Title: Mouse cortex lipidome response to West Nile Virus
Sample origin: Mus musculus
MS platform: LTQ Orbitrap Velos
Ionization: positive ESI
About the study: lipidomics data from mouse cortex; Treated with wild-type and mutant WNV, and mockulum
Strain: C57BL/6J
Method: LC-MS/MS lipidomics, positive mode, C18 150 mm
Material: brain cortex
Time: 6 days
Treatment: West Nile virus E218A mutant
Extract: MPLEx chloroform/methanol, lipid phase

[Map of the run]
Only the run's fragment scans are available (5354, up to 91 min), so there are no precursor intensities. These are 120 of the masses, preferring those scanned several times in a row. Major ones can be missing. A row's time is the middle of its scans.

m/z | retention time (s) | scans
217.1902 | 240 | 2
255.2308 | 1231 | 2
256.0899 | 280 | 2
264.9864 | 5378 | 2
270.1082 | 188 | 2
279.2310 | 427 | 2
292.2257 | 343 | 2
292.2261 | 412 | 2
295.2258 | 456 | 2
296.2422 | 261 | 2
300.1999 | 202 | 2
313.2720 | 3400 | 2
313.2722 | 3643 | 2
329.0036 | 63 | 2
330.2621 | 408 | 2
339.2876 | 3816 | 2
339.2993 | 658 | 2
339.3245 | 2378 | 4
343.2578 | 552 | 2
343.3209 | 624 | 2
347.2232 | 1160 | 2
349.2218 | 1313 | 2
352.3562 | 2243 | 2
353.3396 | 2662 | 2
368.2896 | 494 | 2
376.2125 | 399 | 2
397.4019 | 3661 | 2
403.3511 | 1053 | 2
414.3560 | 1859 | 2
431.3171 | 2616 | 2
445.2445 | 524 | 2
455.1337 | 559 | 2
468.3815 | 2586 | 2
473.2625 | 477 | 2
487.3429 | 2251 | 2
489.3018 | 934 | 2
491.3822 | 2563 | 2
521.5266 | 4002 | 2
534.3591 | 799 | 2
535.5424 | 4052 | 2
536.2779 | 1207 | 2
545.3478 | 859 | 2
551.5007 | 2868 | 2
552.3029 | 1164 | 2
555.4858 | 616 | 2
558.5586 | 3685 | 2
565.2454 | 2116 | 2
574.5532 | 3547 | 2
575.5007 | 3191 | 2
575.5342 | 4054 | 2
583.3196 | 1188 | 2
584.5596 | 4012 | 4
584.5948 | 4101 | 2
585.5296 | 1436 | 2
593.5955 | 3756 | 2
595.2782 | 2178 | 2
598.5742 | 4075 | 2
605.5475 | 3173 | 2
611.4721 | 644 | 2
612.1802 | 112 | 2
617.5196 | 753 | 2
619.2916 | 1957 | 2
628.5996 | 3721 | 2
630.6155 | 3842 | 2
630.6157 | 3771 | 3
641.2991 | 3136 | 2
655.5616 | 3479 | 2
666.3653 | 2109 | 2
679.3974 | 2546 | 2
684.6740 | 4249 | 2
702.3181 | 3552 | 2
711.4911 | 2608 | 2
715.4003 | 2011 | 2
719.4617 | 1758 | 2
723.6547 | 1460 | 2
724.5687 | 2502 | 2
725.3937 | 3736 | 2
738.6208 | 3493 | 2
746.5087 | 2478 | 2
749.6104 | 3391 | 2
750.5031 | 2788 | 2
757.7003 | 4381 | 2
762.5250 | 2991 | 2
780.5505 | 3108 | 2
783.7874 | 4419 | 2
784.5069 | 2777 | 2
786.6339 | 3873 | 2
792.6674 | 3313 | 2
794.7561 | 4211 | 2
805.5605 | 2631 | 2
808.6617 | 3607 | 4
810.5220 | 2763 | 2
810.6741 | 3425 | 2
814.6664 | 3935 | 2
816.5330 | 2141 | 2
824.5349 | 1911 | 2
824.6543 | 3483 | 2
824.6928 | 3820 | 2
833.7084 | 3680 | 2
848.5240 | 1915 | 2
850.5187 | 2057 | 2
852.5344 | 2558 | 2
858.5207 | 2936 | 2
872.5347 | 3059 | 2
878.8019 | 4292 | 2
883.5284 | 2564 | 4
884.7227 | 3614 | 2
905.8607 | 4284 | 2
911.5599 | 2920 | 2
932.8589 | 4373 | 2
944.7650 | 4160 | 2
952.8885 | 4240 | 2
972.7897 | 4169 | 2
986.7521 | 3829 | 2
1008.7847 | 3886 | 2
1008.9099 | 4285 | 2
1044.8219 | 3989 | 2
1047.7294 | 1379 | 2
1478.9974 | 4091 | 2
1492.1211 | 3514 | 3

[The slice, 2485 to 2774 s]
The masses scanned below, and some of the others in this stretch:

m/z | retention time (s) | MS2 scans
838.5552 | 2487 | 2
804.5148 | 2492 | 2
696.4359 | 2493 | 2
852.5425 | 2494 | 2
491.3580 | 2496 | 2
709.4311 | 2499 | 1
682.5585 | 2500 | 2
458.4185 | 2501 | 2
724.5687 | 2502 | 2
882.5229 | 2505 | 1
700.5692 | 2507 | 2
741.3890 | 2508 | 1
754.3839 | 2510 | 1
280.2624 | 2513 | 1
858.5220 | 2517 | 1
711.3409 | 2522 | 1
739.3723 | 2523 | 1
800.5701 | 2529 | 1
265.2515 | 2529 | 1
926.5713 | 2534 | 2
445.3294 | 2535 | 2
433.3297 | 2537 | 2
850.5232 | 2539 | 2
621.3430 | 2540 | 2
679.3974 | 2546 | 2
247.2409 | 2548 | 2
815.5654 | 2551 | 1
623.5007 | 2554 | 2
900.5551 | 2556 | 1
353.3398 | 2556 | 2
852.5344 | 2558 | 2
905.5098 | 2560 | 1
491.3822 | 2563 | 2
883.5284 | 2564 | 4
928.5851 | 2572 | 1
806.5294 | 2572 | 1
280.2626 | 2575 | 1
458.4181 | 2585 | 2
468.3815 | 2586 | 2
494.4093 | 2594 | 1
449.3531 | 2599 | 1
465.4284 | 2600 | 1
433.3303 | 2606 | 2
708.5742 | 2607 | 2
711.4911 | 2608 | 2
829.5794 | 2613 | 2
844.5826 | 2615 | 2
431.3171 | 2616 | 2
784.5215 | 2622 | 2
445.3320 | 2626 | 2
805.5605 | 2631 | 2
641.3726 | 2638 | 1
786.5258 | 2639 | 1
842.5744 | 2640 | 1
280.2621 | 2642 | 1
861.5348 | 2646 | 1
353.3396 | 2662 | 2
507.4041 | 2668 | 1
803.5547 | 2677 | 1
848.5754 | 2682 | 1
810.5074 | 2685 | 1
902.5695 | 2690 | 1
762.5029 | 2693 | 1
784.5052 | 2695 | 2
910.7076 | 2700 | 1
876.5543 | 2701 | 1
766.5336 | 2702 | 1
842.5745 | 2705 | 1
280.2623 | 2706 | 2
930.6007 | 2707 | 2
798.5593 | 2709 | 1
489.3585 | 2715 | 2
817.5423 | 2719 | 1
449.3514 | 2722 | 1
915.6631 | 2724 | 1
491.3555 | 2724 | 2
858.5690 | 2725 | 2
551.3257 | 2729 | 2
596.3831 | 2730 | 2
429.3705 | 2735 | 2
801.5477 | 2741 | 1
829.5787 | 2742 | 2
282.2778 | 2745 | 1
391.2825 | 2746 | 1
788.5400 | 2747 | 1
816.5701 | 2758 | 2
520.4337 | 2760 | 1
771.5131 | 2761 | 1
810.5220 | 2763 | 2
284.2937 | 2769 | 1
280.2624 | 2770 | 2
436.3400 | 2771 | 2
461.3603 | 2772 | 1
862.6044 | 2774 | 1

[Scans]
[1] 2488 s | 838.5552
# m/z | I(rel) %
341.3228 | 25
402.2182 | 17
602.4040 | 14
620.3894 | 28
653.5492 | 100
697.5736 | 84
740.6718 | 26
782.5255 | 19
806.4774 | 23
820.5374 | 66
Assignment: [M+H]+ of PS 40:5, C46H80NO10P (rule-based lipid annotation).
Peak assignments: m/z 402.2182 C23H33NO3P+ | m/z 620.3894 C31H59NO9P+ | m/z 697.5736 C45H77O5+ (loss of CH4NO5P)

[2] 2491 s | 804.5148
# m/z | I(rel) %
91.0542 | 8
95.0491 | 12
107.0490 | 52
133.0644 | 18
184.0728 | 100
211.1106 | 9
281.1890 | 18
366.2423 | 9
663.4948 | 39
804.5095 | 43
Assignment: Low-mass fragments fit 107.0490 C7H7O+, 95.0491 C6H7O+, 91.0542 C7H7+. No confident formula. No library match.

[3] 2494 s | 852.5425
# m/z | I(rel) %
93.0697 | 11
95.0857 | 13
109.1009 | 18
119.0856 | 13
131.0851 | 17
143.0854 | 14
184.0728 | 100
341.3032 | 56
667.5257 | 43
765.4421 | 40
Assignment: Low-mass fragments fit 143.0854 C11H11+, 131.0851 C10H11+, 119.0856 C9H11+, 109.1009 C8H13+, 95.0857 C7H11+, 93.0697 C7H9+. No confident formula. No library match.

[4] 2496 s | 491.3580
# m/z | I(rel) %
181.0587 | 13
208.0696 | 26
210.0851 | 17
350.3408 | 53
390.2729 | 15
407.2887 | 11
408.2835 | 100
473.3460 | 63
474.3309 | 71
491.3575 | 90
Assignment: Candidate ion formulas, none certain: C27H47N4O4+ 0.76. If right, neutral C27H46N4O4, [M+H]+. Under C27H47N4O4+: peaks explained: 474.3309 C27H44N3O4+, 473.3460 C27H45N4O3+, 408.2835 C22H38N3O4+, 407.2887 C23H39N2O4+, 390.2729 C22H36N3O3+, 350.3408 C23H44NO+. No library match.

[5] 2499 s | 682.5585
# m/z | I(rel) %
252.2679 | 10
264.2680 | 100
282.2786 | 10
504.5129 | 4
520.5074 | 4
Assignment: Likely the lipid HexCer 34:1;O2 (C40H77NO8, [M+H-H2O]+).
Peak assignments: m/z 252.2679 C17H34N+ | m/z 264.2680 C18H34N+ | m/z 282.2786 C18H36NO+ | m/z 504.5129 C34H66NO+ (loss of C6H10O6) | m/z 520.5074 C34H66NO2+ (loss of C6H10O5)

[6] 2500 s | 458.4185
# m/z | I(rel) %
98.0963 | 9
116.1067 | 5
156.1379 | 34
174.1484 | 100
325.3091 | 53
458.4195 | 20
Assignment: Likely formula C27H55NO4 ([M+H]+, ion C27H56NO4+).
Possible structures for C27H55NO4 [M+H]+ (probability): CCCCCCCCCCCCCCCCCC(=O)OC(C)CN(CC(C)O)CC(C)O (in silico) (0.10) | something else (0.90)
Peak assignments: m/z 98.0963 C6H12N+ | m/z 116.1067 C6H14NO+ | m/z 156.1379 C9H18NO+ | m/z 174.1484 C9H20NO2+ | m/z 325.3091 C21H41O2+ (loss of C6H15NO2) | m/z 458.4195 C27H56NO4+ (precursor)

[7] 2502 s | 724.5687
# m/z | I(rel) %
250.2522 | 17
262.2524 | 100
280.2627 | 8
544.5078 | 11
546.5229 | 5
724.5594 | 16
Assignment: A weak lead: HexCer 36:3;O2, C42H77NO8, [M+H]+.
Peak assignments: m/z 250.2522 C17H32N+ | m/z 262.2524 C18H32N+ | m/z 280.2627 C18H34NO+ | m/z 544.5078 C36H66NO2+ (loss of C6H12O6) | m/z 546.5229 C36H68NO2+ (loss of C6H10O6)

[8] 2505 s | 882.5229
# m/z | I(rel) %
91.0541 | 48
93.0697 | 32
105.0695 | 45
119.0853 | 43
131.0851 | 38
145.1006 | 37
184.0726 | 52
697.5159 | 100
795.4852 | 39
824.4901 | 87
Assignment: PS 44:11, C50H76NO10P, [M+H]+; phosphatidylserine by its class-specific fragments.
Peak assignments: m/z 91.0541 C7H7+ | m/z 93.0697 C7H9+ | m/z 105.0695 C8H9+ | m/z 119.0853 C9H11+ | m/z 131.0851 C10H11+ | m/z 145.1006 C11H13+ | m/z 795.4852 C46H70NO8P+•

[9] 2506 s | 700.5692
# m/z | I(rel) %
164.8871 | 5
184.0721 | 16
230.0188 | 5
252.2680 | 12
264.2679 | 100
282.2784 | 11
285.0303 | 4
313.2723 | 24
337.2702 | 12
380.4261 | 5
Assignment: Fragments are those of a hexosylceramide. Mass fits HexCer 18:1;O2/16:0, C40H77NO8, as [M+H]+. Double-bond positions are not determined.
Peak assignments: m/z 252.2680 C17H34N+ | m/z 264.2679 C18H34N+ | m/z 282.2784 C18H36NO+ | m/z 313.2723 C19H37O3+

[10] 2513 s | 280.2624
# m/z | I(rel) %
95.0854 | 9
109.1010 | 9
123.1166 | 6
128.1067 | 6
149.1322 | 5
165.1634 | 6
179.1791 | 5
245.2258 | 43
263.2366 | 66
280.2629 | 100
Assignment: The ion is C18H34NO+.
Peak assignments: m/z 95.0854 C7H11+ (loss of C11H23NO) | m/z 109.1010 C8H13+ (loss of C10H21NO) | m/z 123.1166 C9H15+ (loss of C9H19NO) | m/z 128.1067 C7H14NO+ (loss of C11H20) | m/z 149.1322 C11H17+ (loss of C7H17NO) | m/z 165.1634 C12H21+ (loss of C6H13NO) | m/z 179.1791 C13H23+ (loss of C5H11NO) | m/z 245.2258 C18H29+ (loss of H2O + NH3) | m/z 263.2366 C18H31O+ (loss of NH3) | m/z 280.2629 C18H34NO+ (precursor)

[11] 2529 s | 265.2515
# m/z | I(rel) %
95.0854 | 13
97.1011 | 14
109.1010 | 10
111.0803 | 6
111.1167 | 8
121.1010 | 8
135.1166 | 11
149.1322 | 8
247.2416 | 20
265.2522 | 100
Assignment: The ion is C18H33O+.
Peak assignments: m/z 95.0854 C7H11+ (loss of C11H22O) | m/z 97.1011 C7H13+ (loss of C11H20O) | m/z 109.1010 C8H13+ (loss of C10H20O) | m/z 111.0803 C7H11O+ (loss of C11H22) | m/z 111.1167 C8H15+ (loss of C10H18O) | m/z 121.1010 C9H13+ (loss of C9H20O) | m/z 135.1166 C10H15+ (loss of C8H18O) | m/z 149.1322 C11H17+ (loss of C7H16O) | m/z 247.2416 C18H31+ (loss of H2O) | m/z 265.2522 C18H33O+ (precursor)

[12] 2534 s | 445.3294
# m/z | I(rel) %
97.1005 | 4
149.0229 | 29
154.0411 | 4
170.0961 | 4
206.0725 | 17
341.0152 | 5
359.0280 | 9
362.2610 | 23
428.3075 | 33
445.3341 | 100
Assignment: Reads as siloxane background ion. A better scan would help confirm this.

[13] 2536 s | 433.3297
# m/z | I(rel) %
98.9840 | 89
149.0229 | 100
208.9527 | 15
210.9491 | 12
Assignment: Tentative composition C27H45O4+. Much of the strong signal is not assigned to this ion.

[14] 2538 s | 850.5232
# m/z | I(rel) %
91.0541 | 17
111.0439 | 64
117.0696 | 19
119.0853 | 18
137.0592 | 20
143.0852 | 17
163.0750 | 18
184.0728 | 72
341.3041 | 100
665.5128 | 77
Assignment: Low-mass fragments fit 143.0852 C11H11+, 119.0853 C9H11+, 117.0696 C9H9+, 111.0439 C6H7O2+, 91.0541 C7H7+. Commonly read as 91.0541 (benzyl or tropylium), though other structures fit. No confident formula. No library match.

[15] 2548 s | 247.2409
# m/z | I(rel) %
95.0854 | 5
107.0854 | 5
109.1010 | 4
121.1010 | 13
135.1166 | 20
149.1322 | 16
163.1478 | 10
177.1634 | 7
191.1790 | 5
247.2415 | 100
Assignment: The ion is C18H31+.
Peak assignments: m/z 95.0854 C7H11+ (loss of C11H20) | m/z 107.0854 C8H11+ (loss of C10H20) | m/z 109.1010 C8H13+ (loss of C10H18) | m/z 121.1010 C9H13+ (loss of C9H18) | m/z 135.1166 C10H15+ (loss of C8H16) | m/z 149.1322 C11H17+ (loss of C7H14) | m/z 163.1478 C12H19+ (loss of C6H12) | m/z 177.1634 C13H21+ (loss of C5H10) | m/z 191.1790 C14H23+ (loss of C4H8) | m/z 247.2415 C18H31+ (precursor)

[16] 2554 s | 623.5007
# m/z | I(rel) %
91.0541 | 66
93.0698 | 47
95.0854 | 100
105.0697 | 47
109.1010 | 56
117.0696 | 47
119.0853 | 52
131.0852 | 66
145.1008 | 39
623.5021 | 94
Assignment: Likely formula C41H68O5 ([M+H-H2O]+, ion C41H67O4+).
Peak assignments: m/z 91.0541 C7H7+ | m/z 93.0698 C7H9+ | m/z 95.0854 C7H11+ | m/z 105.0697 C8H9+ | m/z 109.1010 C8H13+ | m/z 117.0696 C9H9+ | m/z 119.0853 C9H11+ | m/z 131.0852 C10H11+ | m/z 145.1008 C11H13+ | m/z 623.5021 C41H67O4+ (precursor)

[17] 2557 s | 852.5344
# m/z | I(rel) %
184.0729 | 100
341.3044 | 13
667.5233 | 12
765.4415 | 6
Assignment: [M+H]+ of PS 40:6;O, C46H78NO11P.
Peak assignments: m/z 184.0729 C5H15NO4P+ | m/z 341.3044 C21H41O3+

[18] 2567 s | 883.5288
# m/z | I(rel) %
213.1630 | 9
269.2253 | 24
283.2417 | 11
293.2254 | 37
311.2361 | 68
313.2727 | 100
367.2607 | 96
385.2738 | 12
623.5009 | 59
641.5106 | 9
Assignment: [M+H]+ of PI 38:6, C47H79O13P.
Peak assignments: m/z 213.1630 C16H21+ | m/z 269.2253 C20H29+ | m/z 283.2417 C21H31+ | m/z 293.2254 C22H29+ | m/z 311.2361 C22H31O+ | m/z 313.2727 C19H37O3+ | m/z 367.2607 C18H40O5P+ | m/z 385.2738 C25H37O3+

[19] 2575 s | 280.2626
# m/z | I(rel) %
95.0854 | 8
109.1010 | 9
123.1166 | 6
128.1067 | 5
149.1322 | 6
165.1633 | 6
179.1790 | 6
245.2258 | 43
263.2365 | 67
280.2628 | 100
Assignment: The ion is C18H34NO+. Class: Fatty Acyls.
Peak assignments: m/z 95.0854 C7H11+ (loss of C11H23NO) | m/z 109.1010 C8H13+ (loss of C10H21NO) | m/z 123.1166 C9H15+ (loss of C9H19NO) | m/z 128.1067 C7H14NO+ (loss of C11H20) | m/z 149.1322 C11H17+ (loss of C7H17NO) | m/z 165.1633 C12H21+ (loss of C6H13NO) | m/z 179.1790 C13H23+ (loss of C5H11NO) | m/z 245.2258 C18H29+ (loss of H2O + NH3) | m/z 263.2365 C18H31O+ (loss of NH3) | m/z 280.2628 C18H34NO+ (precursor)

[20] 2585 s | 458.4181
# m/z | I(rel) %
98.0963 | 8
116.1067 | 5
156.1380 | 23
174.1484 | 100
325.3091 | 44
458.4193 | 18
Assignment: The ion is C27H56NO4+.
Peak assignments: m/z 98.0963 C6H12N+ | m/z 116.1067 C6H14NO+ | m/z 156.1380 C9H18NO+ | m/z 174.1484 C9H20NO2+ | m/z 325.3091 C21H41O2+ (loss of C6H15NO2) | m/z 458.4193 C27H56NO4+ (precursor)

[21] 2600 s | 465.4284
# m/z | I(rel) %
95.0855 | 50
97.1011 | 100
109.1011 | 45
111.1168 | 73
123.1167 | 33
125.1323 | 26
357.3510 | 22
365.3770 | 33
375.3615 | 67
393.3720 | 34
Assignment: Tentative composition C30H57O3+.
Peak assignments: m/z 95.0855 C7H11+ | m/z 97.1011 C7H13+ | m/z 109.1011 C8H13+ | m/z 111.1168 C8H15+ | m/z 123.1167 C9H15+ | m/z 125.1323 C9H17+ | m/z 365.3770 C25H49O+ (loss of C5H8O2) | m/z 375.3615 C26H47O+ (loss of C4H10O2) | m/z 393.3720 C26H49O2+ (loss of C4H8O)

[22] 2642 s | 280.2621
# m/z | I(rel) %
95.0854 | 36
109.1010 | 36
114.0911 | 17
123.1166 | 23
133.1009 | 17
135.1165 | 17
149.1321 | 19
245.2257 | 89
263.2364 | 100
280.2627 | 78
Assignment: Likely formula C18H33NO ([M+H]+, ion C18H34NO+).
Peak assignments: m/z 95.0854 C7H11+ (loss of C11H23NO) | m/z 109.1010 C8H13+ (loss of C10H21NO) | m/z 114.0911 C6H12NO+ (loss of C12H22) | m/z 123.1166 C9H15+ (loss of C9H19NO) | m/z 133.1009 C10H13+ | m/z 135.1165 C10H15+ (loss of C8H19NO) | m/z 149.1321 C11H17+ (loss of C7H17NO) | m/z 245.2257 C18H29+ (loss of H2O + NH3) | m/z 263.2364 C18H31O+ (loss of NH3) | m/z 280.2627 C18H34NO+ (precursor)

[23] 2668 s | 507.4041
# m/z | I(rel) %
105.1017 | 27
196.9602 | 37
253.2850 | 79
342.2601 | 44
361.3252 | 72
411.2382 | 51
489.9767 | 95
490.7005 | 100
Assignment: Tentative composition C30H53N2O4+. The selected precursor is its M+2 isotope peak.

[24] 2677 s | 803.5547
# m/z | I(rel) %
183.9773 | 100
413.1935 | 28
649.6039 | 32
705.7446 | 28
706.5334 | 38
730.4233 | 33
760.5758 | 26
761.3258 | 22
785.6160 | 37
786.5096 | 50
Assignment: Tentative composition C48H73N4O6+. The selected precursor is its M+2 isotope peak.

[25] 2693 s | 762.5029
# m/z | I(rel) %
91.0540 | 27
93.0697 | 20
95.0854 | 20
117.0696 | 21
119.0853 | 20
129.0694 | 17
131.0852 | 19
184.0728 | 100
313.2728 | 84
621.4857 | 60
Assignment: The ion is C43H73NO8P+. Class: Glycerophospholipids.
Peak assignments: m/z 91.0540 C7H7+ | m/z 93.0697 C7H9+ | m/z 95.0854 C7H11+ | m/z 117.0696 C9H9+ | m/z 119.0853 C9H11+ | m/z 129.0694 C10H9+ | m/z 131.0852 C10H11+ | m/z 184.0728 C5H15NO4P+ | m/z 313.2728 C19H37O3+ | m/z 621.4857 C41H65O4+ (loss of C2H8NO4P)

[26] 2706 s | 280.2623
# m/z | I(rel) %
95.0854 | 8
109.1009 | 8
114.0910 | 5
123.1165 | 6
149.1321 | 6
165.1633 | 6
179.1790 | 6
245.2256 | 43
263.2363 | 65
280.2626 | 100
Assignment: The ion is C18H34NO+.
Peak assignments: m/z 95.0854 C7H11+ (loss of C11H23NO) | m/z 109.1009 C8H13+ (loss of C10H21NO) | m/z 114.0910 C6H12NO+ (loss of C12H22) | m/z 123.1165 C9H15+ (loss of C9H19NO) | m/z 149.1321 C11H17+ (loss of C7H17NO) | m/z 165.1633 C12H21+ (loss of C6H13NO) | m/z 179.1790 C13H23+ (loss of C5H11NO) | m/z 245.2256 C18H29+ (loss of H2O + NH3) | m/z 263.2363 C18H31O+ (loss of NH3) | m/z 280.2626 C18H34NO+ (precursor)

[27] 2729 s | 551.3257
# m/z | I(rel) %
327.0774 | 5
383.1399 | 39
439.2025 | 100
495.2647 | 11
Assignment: [M+H]+ of C34H47O4P; best candidate, uncertain: bis(2,4-ditert-butylphenyl) phenyl phosphate, CC(C)(C)c1ccc(OP(=O)(Oc2ccccc2)Oc2ccc(C(C)(C)C)cc2C(C)(C)C)c(C(C)(C)C)c1. Class: Organic phosphoric acids and derivatives.
Possible structures for C34H47O4P [M+H]+ (probability): bis(2,4-ditert-butylphenyl) phenyl phosphate, CC(C)(C)c1ccc(OP(=O)(Oc2ccccc2)Oc2ccc(C(C)(C)C)cc2C(C)(C)C)c(C(C)(C)C)c1 (0.55) | something else (0.45)
Peak assignments: m/z 327.0774 C18H16O4P+ | m/z 383.1399 C22H24O4P+ (loss of C12H24) | m/z 439.2025 C26H32O4P+ (loss of C8H16) | m/z 495.2647 C30H40O4P+ (loss of C4H8)

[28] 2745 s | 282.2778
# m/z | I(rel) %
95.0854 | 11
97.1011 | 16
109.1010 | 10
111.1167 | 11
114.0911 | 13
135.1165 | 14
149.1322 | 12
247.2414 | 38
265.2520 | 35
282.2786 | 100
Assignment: A weak lead: FA 18:1 amide, C18H35NO, [M+H]+.
Peak assignments: m/z 95.0854 C7H11+ (loss of C11H25NO) | m/z 97.1011 C7H13+ (loss of C11H23NO) | m/z 109.1010 C8H13+ (loss of C10H23NO) | m/z 111.1167 C8H15+ (loss of C10H21NO) | m/z 114.0911 C6H12NO+ (loss of C12H24) | m/z 135.1165 C10H15+ | m/z 149.1322 C11H17+ | m/z 247.2414 C18H31+ (loss of H2O + NH3) | m/z 265.2520 C18H33O+ (loss of NH3) | m/z 282.2786 C18H36NO+ (precursor)

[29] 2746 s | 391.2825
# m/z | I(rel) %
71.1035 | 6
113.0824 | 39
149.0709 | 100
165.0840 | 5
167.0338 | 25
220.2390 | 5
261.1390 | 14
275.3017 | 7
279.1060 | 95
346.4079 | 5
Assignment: Tentative composition C24H39O4+. Much of the strong signal is not assigned to this ion.

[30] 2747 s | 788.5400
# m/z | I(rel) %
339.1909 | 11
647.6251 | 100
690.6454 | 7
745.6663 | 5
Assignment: Tentative composition C42H79NO10P+. Much of the strong signal is not assigned to this ion.

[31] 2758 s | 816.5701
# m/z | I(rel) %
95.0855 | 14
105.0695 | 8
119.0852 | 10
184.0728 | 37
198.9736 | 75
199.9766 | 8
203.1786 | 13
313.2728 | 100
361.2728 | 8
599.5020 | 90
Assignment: A weak lead: PS 38:2, C44H82NO10P, [M+H]+. A better scan would help confirm this.
Peak assignments: m/z 95.0855 C7H11+ | m/z 105.0695 C8H9+ | m/z 119.0852 C9H11+ | m/z 184.0728 C5H15NO4P+ | m/z 203.1786 C15H23+ | m/z 313.2728 C19H37O3+ | m/z 361.2728 C23H37O3+ | m/z 599.5020 C39H67O4+

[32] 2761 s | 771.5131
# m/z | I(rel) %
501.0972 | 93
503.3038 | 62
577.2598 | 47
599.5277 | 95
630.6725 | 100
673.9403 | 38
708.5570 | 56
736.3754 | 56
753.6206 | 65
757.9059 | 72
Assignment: Tentative composition C42H76O10P+. A better scan would help confirm this.

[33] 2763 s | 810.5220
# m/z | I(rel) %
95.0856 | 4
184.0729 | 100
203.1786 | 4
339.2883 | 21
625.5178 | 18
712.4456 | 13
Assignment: Likely formula C44H76NO10P ([M+H]+, ion C44H77NO10P+).
Peak assignments: m/z 95.0856 C7H11+ | m/z 184.0729 C5H15NO4P+ | m/z 203.1786 C15H23+ | m/z 339.2883 C21H39O3+ | m/z 712.4456 C42H65O7P+•

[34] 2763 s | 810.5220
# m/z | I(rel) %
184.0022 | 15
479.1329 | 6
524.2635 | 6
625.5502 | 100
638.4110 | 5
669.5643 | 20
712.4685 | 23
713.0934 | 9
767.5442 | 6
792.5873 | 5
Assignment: A weak lead: PS 36:2, C42H78NO10P, [M+Na]+.
Peak assignments: m/z 625.5502 C40H74NaO3+ (loss of C2H4NO7P)

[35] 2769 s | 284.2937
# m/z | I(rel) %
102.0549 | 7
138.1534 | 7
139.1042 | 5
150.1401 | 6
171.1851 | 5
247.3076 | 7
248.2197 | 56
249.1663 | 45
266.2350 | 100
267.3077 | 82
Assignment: Tentative composition C18H38NO+.

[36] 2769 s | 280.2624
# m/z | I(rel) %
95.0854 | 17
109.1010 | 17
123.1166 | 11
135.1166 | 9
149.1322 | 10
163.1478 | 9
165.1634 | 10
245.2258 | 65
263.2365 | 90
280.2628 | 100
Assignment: The ion is C18H34NO+.
Peak assignments: m/z 95.0854 C7H11+ (loss of C11H23NO) | m/z 109.1010 C8H13+ (loss of C10H21NO) | m/z 123.1166 C9H15+ (loss of C9H19NO) | m/z 135.1166 C10H15+ (loss of C8H19NO) | m/z 149.1322 C11H17+ (loss of C7H17NO) | m/z 163.1478 C12H19+ (loss of C6H15NO) | m/z 165.1634 C12H21+ (loss of C6H13NO) | m/z 245.2258 C18H29+ (loss of H2O + NH3) | m/z 263.2365 C18H31O+ (loss of NH3) | m/z 280.2628 C18H34NO+ (precursor)

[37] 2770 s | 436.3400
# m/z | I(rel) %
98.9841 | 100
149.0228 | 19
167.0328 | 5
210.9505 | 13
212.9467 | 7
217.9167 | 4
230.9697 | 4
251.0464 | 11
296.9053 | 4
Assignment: Tentative composition C26H46NO4+. Much of the strong signal is not assigned to this ion.

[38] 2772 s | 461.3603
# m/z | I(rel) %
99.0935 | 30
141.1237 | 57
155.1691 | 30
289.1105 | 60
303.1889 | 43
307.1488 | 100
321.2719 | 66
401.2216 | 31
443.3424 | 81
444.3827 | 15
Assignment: The ion is C29H49O4+. A better scan would help confirm this. Much of the strong signal is not assigned to this ion.

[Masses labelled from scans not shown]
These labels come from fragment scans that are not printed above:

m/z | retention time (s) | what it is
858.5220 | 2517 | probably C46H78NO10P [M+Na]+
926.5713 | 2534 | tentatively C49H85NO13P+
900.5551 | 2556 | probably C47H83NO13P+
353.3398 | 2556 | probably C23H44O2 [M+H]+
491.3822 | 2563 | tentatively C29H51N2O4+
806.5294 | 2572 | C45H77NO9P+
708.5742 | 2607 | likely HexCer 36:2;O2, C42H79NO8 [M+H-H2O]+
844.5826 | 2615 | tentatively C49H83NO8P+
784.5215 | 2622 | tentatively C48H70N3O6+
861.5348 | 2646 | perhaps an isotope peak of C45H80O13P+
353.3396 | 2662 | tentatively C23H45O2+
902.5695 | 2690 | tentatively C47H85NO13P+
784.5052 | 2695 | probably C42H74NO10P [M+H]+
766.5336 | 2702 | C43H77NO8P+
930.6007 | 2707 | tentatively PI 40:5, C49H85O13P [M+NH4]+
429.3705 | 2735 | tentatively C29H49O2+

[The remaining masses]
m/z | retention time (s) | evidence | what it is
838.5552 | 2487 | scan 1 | PS 40:5, C46H80NO10P [M+H]+
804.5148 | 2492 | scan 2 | unknown
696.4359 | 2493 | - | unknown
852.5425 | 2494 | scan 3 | unknown
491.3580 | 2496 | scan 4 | unknown
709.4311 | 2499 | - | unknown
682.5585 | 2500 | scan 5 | likely HexCer 34:1;O2, C40H77NO8 [M+H-H2O]+
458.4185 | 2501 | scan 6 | probably C27H55NO4 [M+H]+
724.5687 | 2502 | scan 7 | tentatively HexCer 36:3;O2, C42H77NO8 [M+H]+
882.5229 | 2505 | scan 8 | PS 44:11, C50H76NO10P [M+H]+
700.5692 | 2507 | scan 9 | HexCer 18:1;O2/16:0, C40H77NO8 [M+H]+
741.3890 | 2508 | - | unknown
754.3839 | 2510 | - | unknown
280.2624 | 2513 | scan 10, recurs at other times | C18H34NO+ (perhaps background, or a peak's tail)
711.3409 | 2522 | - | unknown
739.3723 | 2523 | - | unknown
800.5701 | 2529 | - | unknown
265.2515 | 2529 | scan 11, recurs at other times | C18H33O+ (perhaps background, or a peak's tail)
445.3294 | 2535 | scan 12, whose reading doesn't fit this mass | unknown
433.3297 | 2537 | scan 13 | tentatively C27H45O4+ (the spectrum may be mixed)
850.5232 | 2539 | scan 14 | unknown
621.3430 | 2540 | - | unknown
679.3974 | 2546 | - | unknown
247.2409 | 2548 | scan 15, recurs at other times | C18H31+ (perhaps background, or a peak's tail)
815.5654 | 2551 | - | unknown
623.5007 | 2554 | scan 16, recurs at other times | probably C41H68O5 [M+H-H2O]+ (perhaps background, or a peak's tail)
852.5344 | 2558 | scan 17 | PS 40:6;O, C46H78NO11P [M+H]+
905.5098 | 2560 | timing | probably [M+Na]+ of the molecule that gives 883.5284 (PI 38:6)
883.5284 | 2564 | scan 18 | PI 38:6, C47H79O13P [M+H]+
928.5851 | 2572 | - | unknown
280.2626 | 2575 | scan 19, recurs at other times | C18H34NO+ (perhaps background, or a peak's tail)
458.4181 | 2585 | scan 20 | C27H56NO4+
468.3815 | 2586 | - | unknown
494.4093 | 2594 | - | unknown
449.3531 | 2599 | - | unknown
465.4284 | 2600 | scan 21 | tentatively C30H57O3+
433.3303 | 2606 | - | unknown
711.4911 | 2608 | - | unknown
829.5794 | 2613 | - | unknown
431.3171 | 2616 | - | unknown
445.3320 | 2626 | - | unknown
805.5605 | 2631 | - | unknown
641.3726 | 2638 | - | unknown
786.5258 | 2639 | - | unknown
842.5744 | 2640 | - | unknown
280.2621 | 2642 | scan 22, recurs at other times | probably C18H33NO [M+H]+ (perhaps background, or a peak's tail)
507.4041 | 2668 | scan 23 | perhaps an isotope peak of C30H53N2O4+
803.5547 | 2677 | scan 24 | perhaps an isotope peak of C48H73N4O6+
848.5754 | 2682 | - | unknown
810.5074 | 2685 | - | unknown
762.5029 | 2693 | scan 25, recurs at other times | C43H73NO8P+ (perhaps background, or a peak's tail)
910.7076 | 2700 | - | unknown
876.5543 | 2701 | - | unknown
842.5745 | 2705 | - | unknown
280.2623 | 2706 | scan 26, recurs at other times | C18H34NO+ (perhaps background, or a peak's tail)
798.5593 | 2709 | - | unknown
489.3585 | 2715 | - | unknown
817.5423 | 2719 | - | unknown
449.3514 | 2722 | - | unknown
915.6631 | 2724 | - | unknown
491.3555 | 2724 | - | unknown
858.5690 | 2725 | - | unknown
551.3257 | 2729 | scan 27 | tentatively bis(2,4-ditert-butylphenyl) phenyl phosphate, C34H47O4P [M+H]+, usually a lab contaminant
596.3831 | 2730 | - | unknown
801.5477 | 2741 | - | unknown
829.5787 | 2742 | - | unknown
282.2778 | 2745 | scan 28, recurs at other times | tentatively FA 18:1 amide, C18H35NO [M+H]+, usually a lab contaminant (perhaps background, or a peak's tail)
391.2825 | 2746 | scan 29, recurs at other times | tentatively C24H39O4+ (the spectrum may be mixed) (perhaps background, or a peak's tail)
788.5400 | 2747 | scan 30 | tentatively C42H79NO10P+ (the spectrum may be mixed)
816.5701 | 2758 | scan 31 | tentatively PS 38:2, C44H82NO10P [M+H]+
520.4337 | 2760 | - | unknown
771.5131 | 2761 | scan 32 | tentatively C42H76O10P+
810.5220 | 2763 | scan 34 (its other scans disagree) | tentatively PS 36:2, C42H78NO10P [M+Na]+
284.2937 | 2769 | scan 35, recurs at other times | tentatively C18H38NO+ (perhaps background, or a peak's tail)
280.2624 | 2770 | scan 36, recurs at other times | C18H34NO+ (perhaps background, or a peak's tail)
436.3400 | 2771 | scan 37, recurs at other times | tentatively C26H46NO4+ (the spectrum may be mixed) (perhaps background, or a peak's tail)
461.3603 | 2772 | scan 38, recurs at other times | probably C29H49O4+ (the spectrum may be mixed) (perhaps background, or a peak's tail)
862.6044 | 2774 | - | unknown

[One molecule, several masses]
- At 2564 s, 2 masses probably come from one molecule, PI 38:6 (C47H79O13P): 883.5284 [M+H]+ and 905.5098 [M+Na]+.